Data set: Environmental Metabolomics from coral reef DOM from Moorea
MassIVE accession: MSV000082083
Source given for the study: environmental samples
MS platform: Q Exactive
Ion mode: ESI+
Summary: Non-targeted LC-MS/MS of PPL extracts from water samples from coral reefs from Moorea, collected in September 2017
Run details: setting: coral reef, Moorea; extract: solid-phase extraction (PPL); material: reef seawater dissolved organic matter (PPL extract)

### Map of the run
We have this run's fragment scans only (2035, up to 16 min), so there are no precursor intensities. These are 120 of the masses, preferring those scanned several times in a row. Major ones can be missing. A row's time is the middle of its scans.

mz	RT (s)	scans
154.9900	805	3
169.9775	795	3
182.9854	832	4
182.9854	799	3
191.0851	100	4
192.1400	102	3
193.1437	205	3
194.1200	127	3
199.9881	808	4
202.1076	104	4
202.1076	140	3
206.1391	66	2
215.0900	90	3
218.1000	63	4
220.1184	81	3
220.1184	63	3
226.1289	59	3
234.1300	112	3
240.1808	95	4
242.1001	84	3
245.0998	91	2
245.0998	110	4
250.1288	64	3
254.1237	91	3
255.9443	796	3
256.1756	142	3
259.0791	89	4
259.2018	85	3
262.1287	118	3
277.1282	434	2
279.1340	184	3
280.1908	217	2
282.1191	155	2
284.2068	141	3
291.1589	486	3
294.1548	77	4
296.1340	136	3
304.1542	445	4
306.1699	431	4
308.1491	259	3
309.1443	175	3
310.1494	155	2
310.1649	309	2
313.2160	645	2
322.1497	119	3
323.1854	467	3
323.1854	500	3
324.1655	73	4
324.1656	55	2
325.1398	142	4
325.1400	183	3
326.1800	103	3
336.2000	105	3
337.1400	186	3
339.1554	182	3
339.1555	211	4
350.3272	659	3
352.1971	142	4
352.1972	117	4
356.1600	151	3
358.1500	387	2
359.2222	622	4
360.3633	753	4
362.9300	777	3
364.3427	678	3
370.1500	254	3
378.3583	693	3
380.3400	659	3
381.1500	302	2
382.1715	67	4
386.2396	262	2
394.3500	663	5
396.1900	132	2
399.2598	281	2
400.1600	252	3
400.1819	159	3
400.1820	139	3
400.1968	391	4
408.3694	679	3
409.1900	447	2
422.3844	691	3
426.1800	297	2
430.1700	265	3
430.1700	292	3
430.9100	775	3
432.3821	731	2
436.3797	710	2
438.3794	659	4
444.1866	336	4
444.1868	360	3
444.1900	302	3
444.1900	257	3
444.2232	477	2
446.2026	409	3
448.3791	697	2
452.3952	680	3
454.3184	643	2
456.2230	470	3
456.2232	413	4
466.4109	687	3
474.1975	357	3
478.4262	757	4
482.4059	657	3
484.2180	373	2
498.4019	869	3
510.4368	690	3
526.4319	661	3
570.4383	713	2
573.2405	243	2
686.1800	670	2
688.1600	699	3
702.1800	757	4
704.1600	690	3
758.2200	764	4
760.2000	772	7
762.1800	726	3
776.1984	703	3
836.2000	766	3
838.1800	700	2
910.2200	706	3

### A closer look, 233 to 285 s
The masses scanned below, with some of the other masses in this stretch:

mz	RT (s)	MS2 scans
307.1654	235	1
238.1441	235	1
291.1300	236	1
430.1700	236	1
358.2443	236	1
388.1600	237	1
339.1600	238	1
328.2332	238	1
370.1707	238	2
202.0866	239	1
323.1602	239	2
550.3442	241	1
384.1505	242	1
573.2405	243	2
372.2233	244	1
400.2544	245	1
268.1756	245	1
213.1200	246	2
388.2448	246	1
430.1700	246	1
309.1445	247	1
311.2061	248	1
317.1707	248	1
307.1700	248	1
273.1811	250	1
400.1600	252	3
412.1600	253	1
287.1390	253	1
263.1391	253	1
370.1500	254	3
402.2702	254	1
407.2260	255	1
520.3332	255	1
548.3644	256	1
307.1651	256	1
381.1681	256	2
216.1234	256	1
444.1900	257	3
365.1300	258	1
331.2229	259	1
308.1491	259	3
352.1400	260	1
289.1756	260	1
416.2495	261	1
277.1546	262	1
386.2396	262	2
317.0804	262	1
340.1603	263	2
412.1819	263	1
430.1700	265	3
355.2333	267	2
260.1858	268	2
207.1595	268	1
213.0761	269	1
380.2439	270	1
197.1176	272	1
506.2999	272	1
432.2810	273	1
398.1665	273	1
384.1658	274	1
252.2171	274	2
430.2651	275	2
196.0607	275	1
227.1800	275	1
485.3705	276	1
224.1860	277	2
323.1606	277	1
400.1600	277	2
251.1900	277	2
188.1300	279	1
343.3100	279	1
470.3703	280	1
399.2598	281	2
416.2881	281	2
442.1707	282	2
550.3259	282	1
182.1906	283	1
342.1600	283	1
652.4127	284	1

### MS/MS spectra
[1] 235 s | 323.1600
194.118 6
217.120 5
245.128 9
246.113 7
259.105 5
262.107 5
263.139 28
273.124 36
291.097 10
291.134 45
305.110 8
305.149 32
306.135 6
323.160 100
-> Composition C16H23N2O5+; not identified further.
Peak formulas, by exact mass: m/z 323.160 C16H23N2O5+ precursor; m/z 291.134 C15H19N2O4+; m/z 273.124 C15H17N2O3+; m/z 263.139 C14H19N2O3+; m/z 262.107 C14H16NO4+; m/z 246.113 C14H16NO3+; m/z 245.128 C14H17N2O2+; m/z 194.118 C11H16NO2+

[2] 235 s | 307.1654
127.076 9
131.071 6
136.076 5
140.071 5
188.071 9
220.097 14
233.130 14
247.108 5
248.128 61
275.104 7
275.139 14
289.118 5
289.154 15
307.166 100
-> Composition C16H23N2O4+; not identified further.
Peak formulas, by exact mass: m/z 307.166 C16H23N2O4+ precursor; m/z 289.154 C16H21N2O3+; m/z 275.139 C15H19N2O3+; m/z 248.128 C14H18NO3+; m/z 247.108 C13H15N2O3+; m/z 233.130 C13H17N2O2+; m/z 220.097 C12H14NO3+; m/z 188.071 C11H10NO2+; m/z 140.071 C7H10NO2+; m/z 136.076 C8H10NO+; m/z 131.071 C6H11O3+; m/z 127.076 C7H11O2+

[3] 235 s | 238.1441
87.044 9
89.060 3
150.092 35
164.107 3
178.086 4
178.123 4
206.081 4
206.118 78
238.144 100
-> Composition C13H20NO3+; not identified further.
Peak formulas, by exact mass: m/z 238.144 C13H20NO3+ precursor; m/z 206.118 C12H16NO2+; m/z 178.123 C11H16NO+; m/z 178.086 C10H12NO2+; m/z 164.107 C10H14NO+; m/z 150.092 C9H12NO+; m/z 87.044 C4H7O2+

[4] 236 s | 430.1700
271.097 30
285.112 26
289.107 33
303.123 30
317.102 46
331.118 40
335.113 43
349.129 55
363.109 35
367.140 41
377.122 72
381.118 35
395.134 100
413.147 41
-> Composition C19H28NO10+; not identified further.
Peak formulas, by exact mass: m/z 395.134 C19H23O9+; m/z 381.118 C18H21O9+; m/z 367.140 C18H23O8+; m/z 363.109 C18H19O8+; m/z 349.129 C18H21O7+; m/z 335.113 C17H19O7+; m/z 331.118 C18H19O6+; m/z 317.102 C17H17O6+; m/z 303.123 C17H19O5+; m/z 289.107 C16H17O5+; m/z 285.112 C17H17O4+; m/z 271.097 C16H15O4+

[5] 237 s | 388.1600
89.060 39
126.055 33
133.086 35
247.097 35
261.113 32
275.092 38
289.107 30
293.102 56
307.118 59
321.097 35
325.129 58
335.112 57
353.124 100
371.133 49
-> Composition C17H26NO9+; not identified further. Class: Prenol lipids.
Peak formulas, by exact mass: m/z 371.133 C17H23O9+; m/z 353.124 C17H21O8+; m/z 335.112 C17H19O7+; m/z 325.129 C16H21O7+; m/z 321.097 C16H17O7+; m/z 307.118 C16H19O6+; m/z 293.102 C15H17O6+; m/z 289.107 C16H17O5+; m/z 275.092 C15H15O5+; m/z 261.113 C15H17O4+; m/z 247.097 C14H15O4+; m/z 133.086 C6H13O3+; m/z 89.060 C4H9O2+

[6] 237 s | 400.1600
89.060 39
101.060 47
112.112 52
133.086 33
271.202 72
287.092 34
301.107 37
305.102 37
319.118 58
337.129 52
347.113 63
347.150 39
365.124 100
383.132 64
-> Composition C18H26NO9+; not identified further.
Peak formulas, by exact mass: m/z 365.124 C18H21O8+; m/z 347.113 C18H19O7+; m/z 337.129 C17H21O7+; m/z 319.118 C17H19O6+; m/z 305.102 C16H17O6+; m/z 301.107 C17H17O5+; m/z 287.092 C16H15O5+; m/z 133.086 C6H13O3+; m/z 101.060 C5H9O2+; m/z 89.060 C4H9O2+

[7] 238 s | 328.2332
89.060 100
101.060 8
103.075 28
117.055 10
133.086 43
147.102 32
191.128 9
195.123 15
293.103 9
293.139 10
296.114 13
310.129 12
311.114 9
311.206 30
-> Likely formula C14H30O7 ([M+NH4]+, ion C14H34NO7+). Class: Organooxygen compounds.
Peak formulas, by exact mass: m/z 311.206 C14H31O7+; m/z 195.123 C8H19O5+; m/z 147.102 C7H15O3+; m/z 133.086 C6H13O3+; m/z 117.055 C5H9O3+; m/z 103.075 C5H11O2+; m/z 101.060 C5H9O2+; m/z 89.060 C4H9O2+
Possible structures for C14H30O7 [M+NH4]+ (probability): OCCCOCCOCCOCCOCCOCCCO (0.10); OCCCOCCCOCCOCCOCCOCCO (in silico) (0.05); CC(O)COC(C)COCCOCCOCCOCCO (in silico) (0.04); other (0.81)

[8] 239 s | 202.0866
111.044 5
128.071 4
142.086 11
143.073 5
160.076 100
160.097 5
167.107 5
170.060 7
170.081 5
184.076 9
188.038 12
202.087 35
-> Composition C12H12NO2+; not identified further.
Peak formulas, by exact mass: m/z 202.087 C12H12NO2+ precursor; m/z 184.076 C12H10NO+; m/z 170.060 C11H8NO+; m/z 160.076 C10H10NO+; m/z 111.044 C6H7O2+

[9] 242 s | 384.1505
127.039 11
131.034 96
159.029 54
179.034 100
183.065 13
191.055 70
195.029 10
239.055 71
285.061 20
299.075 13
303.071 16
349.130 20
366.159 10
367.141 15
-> Likely formula C14H22O11 ([M+NH4]+, ion C14H26NO11+).
Peak formulas, by exact mass: m/z 303.071 C12H15O9+; m/z 285.061 C12H13O8+; m/z 239.055 C11H11O6+; m/z 195.029 C9H7O5+; m/z 191.055 C7H11O6+; m/z 183.065 C9H11O4+; m/z 179.034 C9H7O4+; m/z 159.029 C6H7O5+; m/z 131.034 C5H7O4+; m/z 127.039 C6H7O3+

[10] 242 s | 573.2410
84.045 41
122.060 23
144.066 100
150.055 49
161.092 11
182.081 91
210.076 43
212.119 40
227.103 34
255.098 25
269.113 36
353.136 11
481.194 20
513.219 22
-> Composition C24H37N4O12+; not identified further. Class: Carboxylic acids and derivatives.
Peak formulas, by exact mass: m/z 513.219 C22H33N4O10+; m/z 481.194 C21H29N4O9+; m/z 353.136 C16H21N2O7+; m/z 269.113 C12H17N2O5+; m/z 255.098 C11H15N2O5+; m/z 227.103 C10H15N2O4+; m/z 212.119 C13H14N3+; m/z 210.076 C10H12NO4+; m/z 182.081 C9H12NO3+; m/z 161.092 C6H13N2O3+; m/z 150.055 C8H8NO2+; m/z 144.066 C6H10NO3+; m/z 122.060 C7H8NO+; m/z 84.045 C4H6NO+

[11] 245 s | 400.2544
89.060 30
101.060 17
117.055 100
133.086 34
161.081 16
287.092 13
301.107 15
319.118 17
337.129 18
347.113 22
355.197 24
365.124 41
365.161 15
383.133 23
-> Likely formula C17H34O9 ([M+NH4]+, ion C17H38NO9+). Class: Carboxylic acids and derivatives.
Peak formulas, by exact mass: m/z 355.197 C15H31O9+; m/z 161.081 C7H13O4+; m/z 133.086 C6H13O3+; m/z 117.055 C5H9O3+; m/z 101.060 C5H9O2+; m/z 89.060 C4H9O2+
Possible structures for C17H34O9 [M+NH4]+ (probability): CCOC(=O)CCOCCOCCOCCOCCOCCOCCO (0.44); CCOCCOCCOCCOCCOCCOCCOCC(=O)OC (0.03); other (0.53)

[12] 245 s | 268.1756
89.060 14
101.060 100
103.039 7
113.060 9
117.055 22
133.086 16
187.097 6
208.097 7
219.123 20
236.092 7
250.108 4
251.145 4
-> Likely formula C11H22O6 ([M+NH4]+, ion C11H26NO6+).
Peak formulas, by exact mass: m/z 219.123 C10H19O5+; m/z 187.097 C9H15O4+; m/z 133.086 C6H13O3+; m/z 117.055 C5H9O3+; m/z 113.060 C6H9O2+; m/z 103.039 C4H7O3+; m/z 101.060 C5H9O2+; m/z 89.060 C4H9O2+

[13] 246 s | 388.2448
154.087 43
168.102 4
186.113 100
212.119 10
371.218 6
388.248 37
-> Best ion formula, uncertain: C18H34N3O6+.
Peak formulas, by exact mass: m/z 388.248 C18H34N3O6+ precursor; m/z 371.218 C18H31N2O6+; m/z 212.119 C13H14N3+; m/z 186.113 C9H16NO3+; m/z 168.102 C9H14NO2+; m/z 154.087 C8H12NO2+

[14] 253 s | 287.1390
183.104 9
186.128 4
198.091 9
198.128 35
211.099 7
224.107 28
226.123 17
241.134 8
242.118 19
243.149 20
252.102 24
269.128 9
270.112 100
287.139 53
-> Likely formula C16H18N2O3 ([M+H]+, ion C16H19N2O3+).
Peak formulas, by exact mass: m/z 287.139 C16H19N2O3+ precursor; m/z 270.112 C16H16NO3+; m/z 252.102 C16H14NO2+; m/z 243.149 C15H19N2O+; m/z 242.118 C15H16NO2+; m/z 241.134 C15H17N2O+; m/z 226.123 C15H16NO+; m/z 224.107 C15H14NO+; m/z 198.128 C14H16N+; m/z 198.091 C13H12NO+; m/z 186.128 C13H16N+

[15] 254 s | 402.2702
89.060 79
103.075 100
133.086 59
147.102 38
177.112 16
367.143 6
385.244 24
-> [M+NH4]+ of C17H36O9; a weak lead is COCCOCCOCCOCCOCCOCCOCCOCCO or something close to it.
Peak formulas, by exact mass: m/z 385.244 C17H37O9+; m/z 177.112 C8H17O4+; m/z 147.102 C7H15O3+; m/z 133.086 C6H13O3+; m/z 103.075 C5H11O2+; m/z 89.060 C4H9O2+
Possible structures for C17H36O9 [M+NH4]+ (probability): COCCOCCOCCOCCOCCOCCOCCOCCO (0.35); other (0.65)

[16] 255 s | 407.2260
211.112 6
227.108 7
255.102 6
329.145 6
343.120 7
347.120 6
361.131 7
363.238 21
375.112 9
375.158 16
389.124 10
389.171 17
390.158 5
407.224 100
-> Elutes with scan 15, and together they fit one molecule, C17H36O9, as [M+NH4]+ there and [M+Na]+ here. That would make the ion C17H36NaO9+.

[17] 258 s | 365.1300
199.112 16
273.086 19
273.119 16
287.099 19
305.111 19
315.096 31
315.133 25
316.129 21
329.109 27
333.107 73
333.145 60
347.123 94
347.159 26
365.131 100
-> Precursor loses 2 H2O to 329.109. Formula: undetermined. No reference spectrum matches.

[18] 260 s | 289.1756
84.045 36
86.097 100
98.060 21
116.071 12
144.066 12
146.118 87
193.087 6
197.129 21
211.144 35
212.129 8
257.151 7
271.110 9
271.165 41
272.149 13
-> Likely formula C13H24N2O5 ([M+H]+, ion C13H25N2O5+). Class: Carboxylic acids and derivatives.
Peak formulas, by exact mass: m/z 272.149 C13H22NO5+; m/z 271.165 C13H23N2O4+; m/z 257.151 C12H21N2O4+; m/z 212.129 C11H18NO3+; m/z 211.144 C11H19N2O2+; m/z 197.129 C10H17N2O2+; m/z 193.087 C11H13O3+; m/z 146.118 C7H16NO2+; m/z 144.066 C6H10NO3+; m/z 116.071 C5H10NO2+; m/z 98.060 C5H8NO+; m/z 86.097 C5H12N+; m/z 84.045 C4H6NO+

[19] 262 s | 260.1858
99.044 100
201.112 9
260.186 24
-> Composition C13H26NO4+; not identified further.
Peak formulas, by exact mass: m/z 260.186 C13H26NO4+ precursor; m/z 201.112 C10H17O4+; m/z 99.044 C5H7O2+
Possible structures for C13H26NO4 [M]+ (probability): [4-carboxy-3-(3-methylbutanoyloxy)butyl]-trimethylazanium, CC(C)CC(=O)OC(CC[N+](C)(C)C)CC(=O)O (0.09); (4-carboxy-3-pentanoyloxybutyl)-trimethylazanium, CCCCC(=O)OC(CC[N+](C)(C)C)CC(=O)O (0.05); other (0.86)

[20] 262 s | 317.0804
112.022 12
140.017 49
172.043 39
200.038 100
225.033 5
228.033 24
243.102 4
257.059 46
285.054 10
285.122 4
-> Likely formula C12H16N2O6S ([M+H]+, ion C12H17N2O6S+). Class: Carboxylic acids and derivatives.
Peak formulas, by exact mass: m/z 285.054 C11H13N2O5S+; m/z 257.059 C10H13N2O4S+; m/z 228.033 C9H10NO4S+; m/z 225.033 C9H9N2O3S+; m/z 200.038 C8H10NO3S+; m/z 172.043 C7H10NO2S+; m/z 140.017 C6H6NOS+; m/z 112.022 C5H6NS+
Possible structures for C12H16N2O6S [M+H]+ (probability): COC(=O)CNC(=O)C1CSC2(C(=O)OC)CCC(=O)N12 (in silico) (0.11); other (0.89)

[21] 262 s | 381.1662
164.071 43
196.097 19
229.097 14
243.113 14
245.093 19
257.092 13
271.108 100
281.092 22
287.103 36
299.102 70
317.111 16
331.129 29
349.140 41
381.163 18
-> Likely formula C18H24N2O7 ([M+H]+, ion C18H25N2O7+).
Peak formulas, by exact mass: m/z 381.163 C18H25N2O7+ precursor; m/z 349.140 C17H21N2O6+; m/z 331.129 C17H19N2O5+; m/z 299.102 C16H15N2O4+; m/z 287.103 C15H15N2O4+; m/z 281.092 C16H13N2O3+; m/z 271.108 C15H15N2O3+; m/z 245.093 C13H13N2O3+; m/z 243.113 C14H15N2O2+; m/z 229.097 C13H13N2O2+; m/z 196.097 C10H14NO3+; m/z 164.071 C9H10NO2+

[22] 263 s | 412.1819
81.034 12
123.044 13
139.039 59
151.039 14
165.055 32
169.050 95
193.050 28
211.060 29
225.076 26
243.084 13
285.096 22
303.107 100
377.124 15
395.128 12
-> Likely formula C16H26O11 ([M+NH4]+, ion C16H30NO11+).
Peak formulas, by exact mass: m/z 303.107 C13H19O8+; m/z 225.076 C11H13O5+; m/z 211.060 C10H11O5+; m/z 193.050 C10H9O4+; m/z 169.050 C8H9O4+; m/z 165.055 C9H9O3+; m/z 151.039 C8H7O3+; m/z 139.039 C7H7O3+; m/z 123.044 C7H7O2+; m/z 81.034 C5H5O+

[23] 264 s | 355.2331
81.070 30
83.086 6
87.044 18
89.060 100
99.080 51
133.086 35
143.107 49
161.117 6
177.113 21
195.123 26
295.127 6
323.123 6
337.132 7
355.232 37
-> Likely formula C16H34O8 ([M+H]+, ion C16H35O8+).
Peak formulas, by exact mass: m/z 355.232 C16H35O8+ precursor; m/z 195.123 C8H19O5+; m/z 177.113 C8H17O4+; m/z 161.117 C8H17O3+; m/z 143.107 C8H15O2+; m/z 133.086 C6H13O3+; m/z 99.080 C6H11O+; m/z 89.060 C4H9O2+; m/z 87.044 C4H7O2+; m/z 83.086 C6H11+; m/z 81.070 C6H9+

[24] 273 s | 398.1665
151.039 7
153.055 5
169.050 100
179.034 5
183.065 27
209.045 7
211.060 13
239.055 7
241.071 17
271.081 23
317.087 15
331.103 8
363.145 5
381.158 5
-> Likely formula C15H24O11 ([M+NH4]+, ion C15H28NO11+).
Peak formulas, by exact mass: m/z 331.103 C14H19O9+; m/z 317.087 C13H17O9+; m/z 271.081 C12H15O7+; m/z 211.060 C10H11O5+; m/z 209.045 C10H9O5+; m/z 183.065 C9H11O4+; m/z 179.034 C9H7O4+; m/z 169.050 C8H9O4+; m/z 153.055 C8H9O3+; m/z 151.039 C8H7O3+

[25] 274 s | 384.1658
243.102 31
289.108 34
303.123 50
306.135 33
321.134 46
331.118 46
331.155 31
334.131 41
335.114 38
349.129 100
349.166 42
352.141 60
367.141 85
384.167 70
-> Composition C18H26NO8+; not identified further.
Peak formulas, by exact mass: m/z 384.167 C18H26NO8+ precursor; m/z 352.141 C17H22NO7+; m/z 349.129 C18H21O7+; m/z 331.118 C18H19O6+; m/z 321.134 C17H21O6+; m/z 306.135 C16H20NO5+; m/z 303.123 C17H19O5+; m/z 289.108 C16H17O5+; m/z 243.102 C15H15O3+

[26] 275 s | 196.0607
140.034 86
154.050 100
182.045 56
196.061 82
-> Composition C9H10NO4+; not identified further. Class: Pyridines and derivatives.
Peak formulas, by exact mass: m/z 196.061 C9H10NO4+ precursor; m/z 182.045 C8H8NO4+; m/z 154.050 C7H8NO3+; m/z 140.034 C6H6NO3+

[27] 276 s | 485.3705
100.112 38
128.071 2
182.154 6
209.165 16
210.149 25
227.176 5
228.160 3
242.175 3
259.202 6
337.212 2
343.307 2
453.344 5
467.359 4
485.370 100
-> Likely formula C25H48N4O5 ([M+H]+, ion C25H49N4O5+).
Peak formulas, by exact mass: m/z 485.370 C25H49N4O5+ precursor; m/z 467.359 C25H47N4O4+; m/z 453.344 C24H45N4O4+; m/z 343.307 C18H39N4O2+; m/z 259.202 C13H27N2O3+; m/z 242.175 C13H24NO3+; m/z 228.160 C12H22NO3+; m/z 227.176 C12H23N2O2+; m/z 210.149 C12H20NO2+; m/z 209.165 C12H21N2O+; m/z 182.154 C11H20NO+; m/z 128.071 C6H10NO2+; m/z 100.112 C6H14N+

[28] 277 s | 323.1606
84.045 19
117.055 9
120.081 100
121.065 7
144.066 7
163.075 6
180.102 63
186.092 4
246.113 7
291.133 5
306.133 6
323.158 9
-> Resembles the [M+H]+ spectrum of 3-amino-4-((1-methoxy-1-oxo-3-phenylpropan-2-yl)amino)-2-oxobutanoic acid pentanoyl chloride (CCCCC(=O)NC(CNC(Cc1ccccc1)C(=O)OC)C(=O)C(=O)O, m/z 379.1864); the precursor differs by -C3H4O. Likely C16H22N2O5, observed as [M+H]+. The formula is firmer than the structure.
Peak formulas, by exact mass: m/z 323.158 C16H23N2O5+ precursor; m/z 180.102 C10H14NO2+; m/z 163.075 C10H11O2+; m/z 144.066 C6H10NO3+; m/z 121.065 C8H9O+; m/z 120.081 C8H10N+

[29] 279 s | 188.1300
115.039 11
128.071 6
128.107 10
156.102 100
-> Fragments with one fitting formula: 156.102 C8H14NO2+, 128.107 C7H14NO+, 128.071 C6H10NO2+, 115.039 C5H7O3+. Formula: undetermined. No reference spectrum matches.

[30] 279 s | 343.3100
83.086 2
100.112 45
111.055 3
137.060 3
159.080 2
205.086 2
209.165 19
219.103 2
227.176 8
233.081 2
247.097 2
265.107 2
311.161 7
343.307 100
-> Fragments with one fitting formula: 137.060 C8H9O2+, 111.055 C5H7N2O+, 100.112 C6H14N+. Formula: undetermined. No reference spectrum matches.

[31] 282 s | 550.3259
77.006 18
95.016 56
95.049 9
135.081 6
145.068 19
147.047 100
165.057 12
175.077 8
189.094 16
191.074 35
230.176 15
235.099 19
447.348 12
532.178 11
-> Fragments with one fitting formula: 135.081 C9H11O+, 95.049 C6H7O+. Formula: undetermined. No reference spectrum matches.

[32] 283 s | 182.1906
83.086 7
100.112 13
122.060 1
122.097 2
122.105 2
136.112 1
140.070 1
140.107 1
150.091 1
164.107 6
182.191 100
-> Composition C12H24N+; not identified further. Class: Organonitrogen compounds.
Peak formulas, by exact mass: m/z 182.191 C12H24N+ precursor; m/z 100.112 C6H14N+; m/z 83.086 C6H11+

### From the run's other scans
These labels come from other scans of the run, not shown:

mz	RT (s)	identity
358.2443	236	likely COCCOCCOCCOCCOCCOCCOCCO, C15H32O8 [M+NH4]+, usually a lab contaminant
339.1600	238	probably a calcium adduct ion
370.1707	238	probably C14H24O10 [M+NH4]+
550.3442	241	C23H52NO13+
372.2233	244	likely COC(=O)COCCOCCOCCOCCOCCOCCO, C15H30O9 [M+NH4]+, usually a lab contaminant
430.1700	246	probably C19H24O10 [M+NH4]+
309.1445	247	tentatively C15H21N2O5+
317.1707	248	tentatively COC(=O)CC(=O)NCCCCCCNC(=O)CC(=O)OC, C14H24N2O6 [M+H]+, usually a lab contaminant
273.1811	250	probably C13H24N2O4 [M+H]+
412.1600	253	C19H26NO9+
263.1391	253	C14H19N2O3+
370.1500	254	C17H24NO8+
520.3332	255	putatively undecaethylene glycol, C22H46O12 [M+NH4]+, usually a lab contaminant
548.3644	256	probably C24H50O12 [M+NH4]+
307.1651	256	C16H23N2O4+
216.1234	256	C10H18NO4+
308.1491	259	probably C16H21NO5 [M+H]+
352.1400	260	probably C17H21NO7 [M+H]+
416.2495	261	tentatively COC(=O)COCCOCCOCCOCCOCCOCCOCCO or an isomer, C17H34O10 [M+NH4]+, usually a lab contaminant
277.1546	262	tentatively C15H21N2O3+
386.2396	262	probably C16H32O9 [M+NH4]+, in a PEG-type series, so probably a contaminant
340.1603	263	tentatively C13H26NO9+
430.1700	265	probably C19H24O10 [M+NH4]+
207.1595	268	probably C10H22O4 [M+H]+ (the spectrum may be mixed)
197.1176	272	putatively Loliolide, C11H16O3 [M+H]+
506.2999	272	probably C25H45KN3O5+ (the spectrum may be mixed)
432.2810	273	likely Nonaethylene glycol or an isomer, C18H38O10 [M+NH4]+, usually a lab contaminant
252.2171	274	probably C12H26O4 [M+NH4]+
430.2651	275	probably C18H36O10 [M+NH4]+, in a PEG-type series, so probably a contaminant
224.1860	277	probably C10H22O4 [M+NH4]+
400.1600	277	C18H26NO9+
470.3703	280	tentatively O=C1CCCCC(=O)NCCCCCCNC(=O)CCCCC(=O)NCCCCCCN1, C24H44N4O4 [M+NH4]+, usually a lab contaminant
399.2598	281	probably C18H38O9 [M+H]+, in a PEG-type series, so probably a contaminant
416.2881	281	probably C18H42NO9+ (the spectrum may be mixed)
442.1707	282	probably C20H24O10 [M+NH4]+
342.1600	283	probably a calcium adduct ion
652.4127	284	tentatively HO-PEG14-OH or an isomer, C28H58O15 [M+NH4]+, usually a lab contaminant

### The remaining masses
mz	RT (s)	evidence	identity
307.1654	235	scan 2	C16H23N2O4+
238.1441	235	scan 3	C13H20NO3+
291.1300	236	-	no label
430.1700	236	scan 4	C19H28NO10+
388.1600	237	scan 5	C17H26NO9+
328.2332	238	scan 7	probably C14H30O7 [M+NH4]+
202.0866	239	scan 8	C12H12NO2+
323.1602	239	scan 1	C16H23N2O5+
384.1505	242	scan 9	probably C14H22O11 [M+NH4]+
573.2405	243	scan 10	C24H37N4O12+
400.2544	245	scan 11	probably C17H34O9 [M+NH4]+
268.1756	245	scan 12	probably C11H22O6 [M+NH4]+
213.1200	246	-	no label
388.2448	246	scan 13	tentatively C18H34N3O6+
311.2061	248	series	probably an ethoxylated polymer, one of a series 44.026 Da apart in neutral mass
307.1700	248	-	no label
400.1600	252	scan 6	C18H26NO9+
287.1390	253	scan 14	probably C16H18N2O3 [M+H]+
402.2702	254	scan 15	tentatively COCCOCCOCCOCCOCCOCCOCCOCCO or an isomer, C17H36O9 [M+NH4]+, usually a lab contaminant
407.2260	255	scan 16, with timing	probably [M+Na]+ of the molecule that gives 402.2702 (tentatively COCCOCCOCCOCCOCCOCCOCCOCCO or an isomer), usually a lab contaminant
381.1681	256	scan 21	probably C18H24N2O7 [M+H]+
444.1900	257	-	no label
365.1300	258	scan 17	no label
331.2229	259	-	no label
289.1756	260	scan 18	probably C13H24N2O5 [M+H]+
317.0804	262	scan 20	probably C12H16N2O6S [M+H]+
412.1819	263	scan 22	probably C16H26O11 [M+NH4]+
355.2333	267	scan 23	probably C16H34O8 [M+H]+, in a PEG-type series, so probably a contaminant
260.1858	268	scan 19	C13H26NO4+
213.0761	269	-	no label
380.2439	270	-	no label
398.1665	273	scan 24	probably C15H24O11 [M+NH4]+
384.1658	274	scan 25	C18H26NO8+
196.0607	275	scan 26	C9H10NO4+
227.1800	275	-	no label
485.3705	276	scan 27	probably C25H48N4O5 [M+H]+
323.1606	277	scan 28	probably C16H22N2O5 [M+H]+
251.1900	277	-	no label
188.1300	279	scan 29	no label
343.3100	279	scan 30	no label
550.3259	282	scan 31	no label
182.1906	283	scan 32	C12H24N+

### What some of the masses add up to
- At 254 s, 2 masses probably come from one molecule, tentatively COCCOCCOCCOCCOCCOCCOCCOCCO or an isomer (C17H36O9), usually a lab contaminant: 402.2702 [M+NH4]+ and 407.2260 [M+Na]+.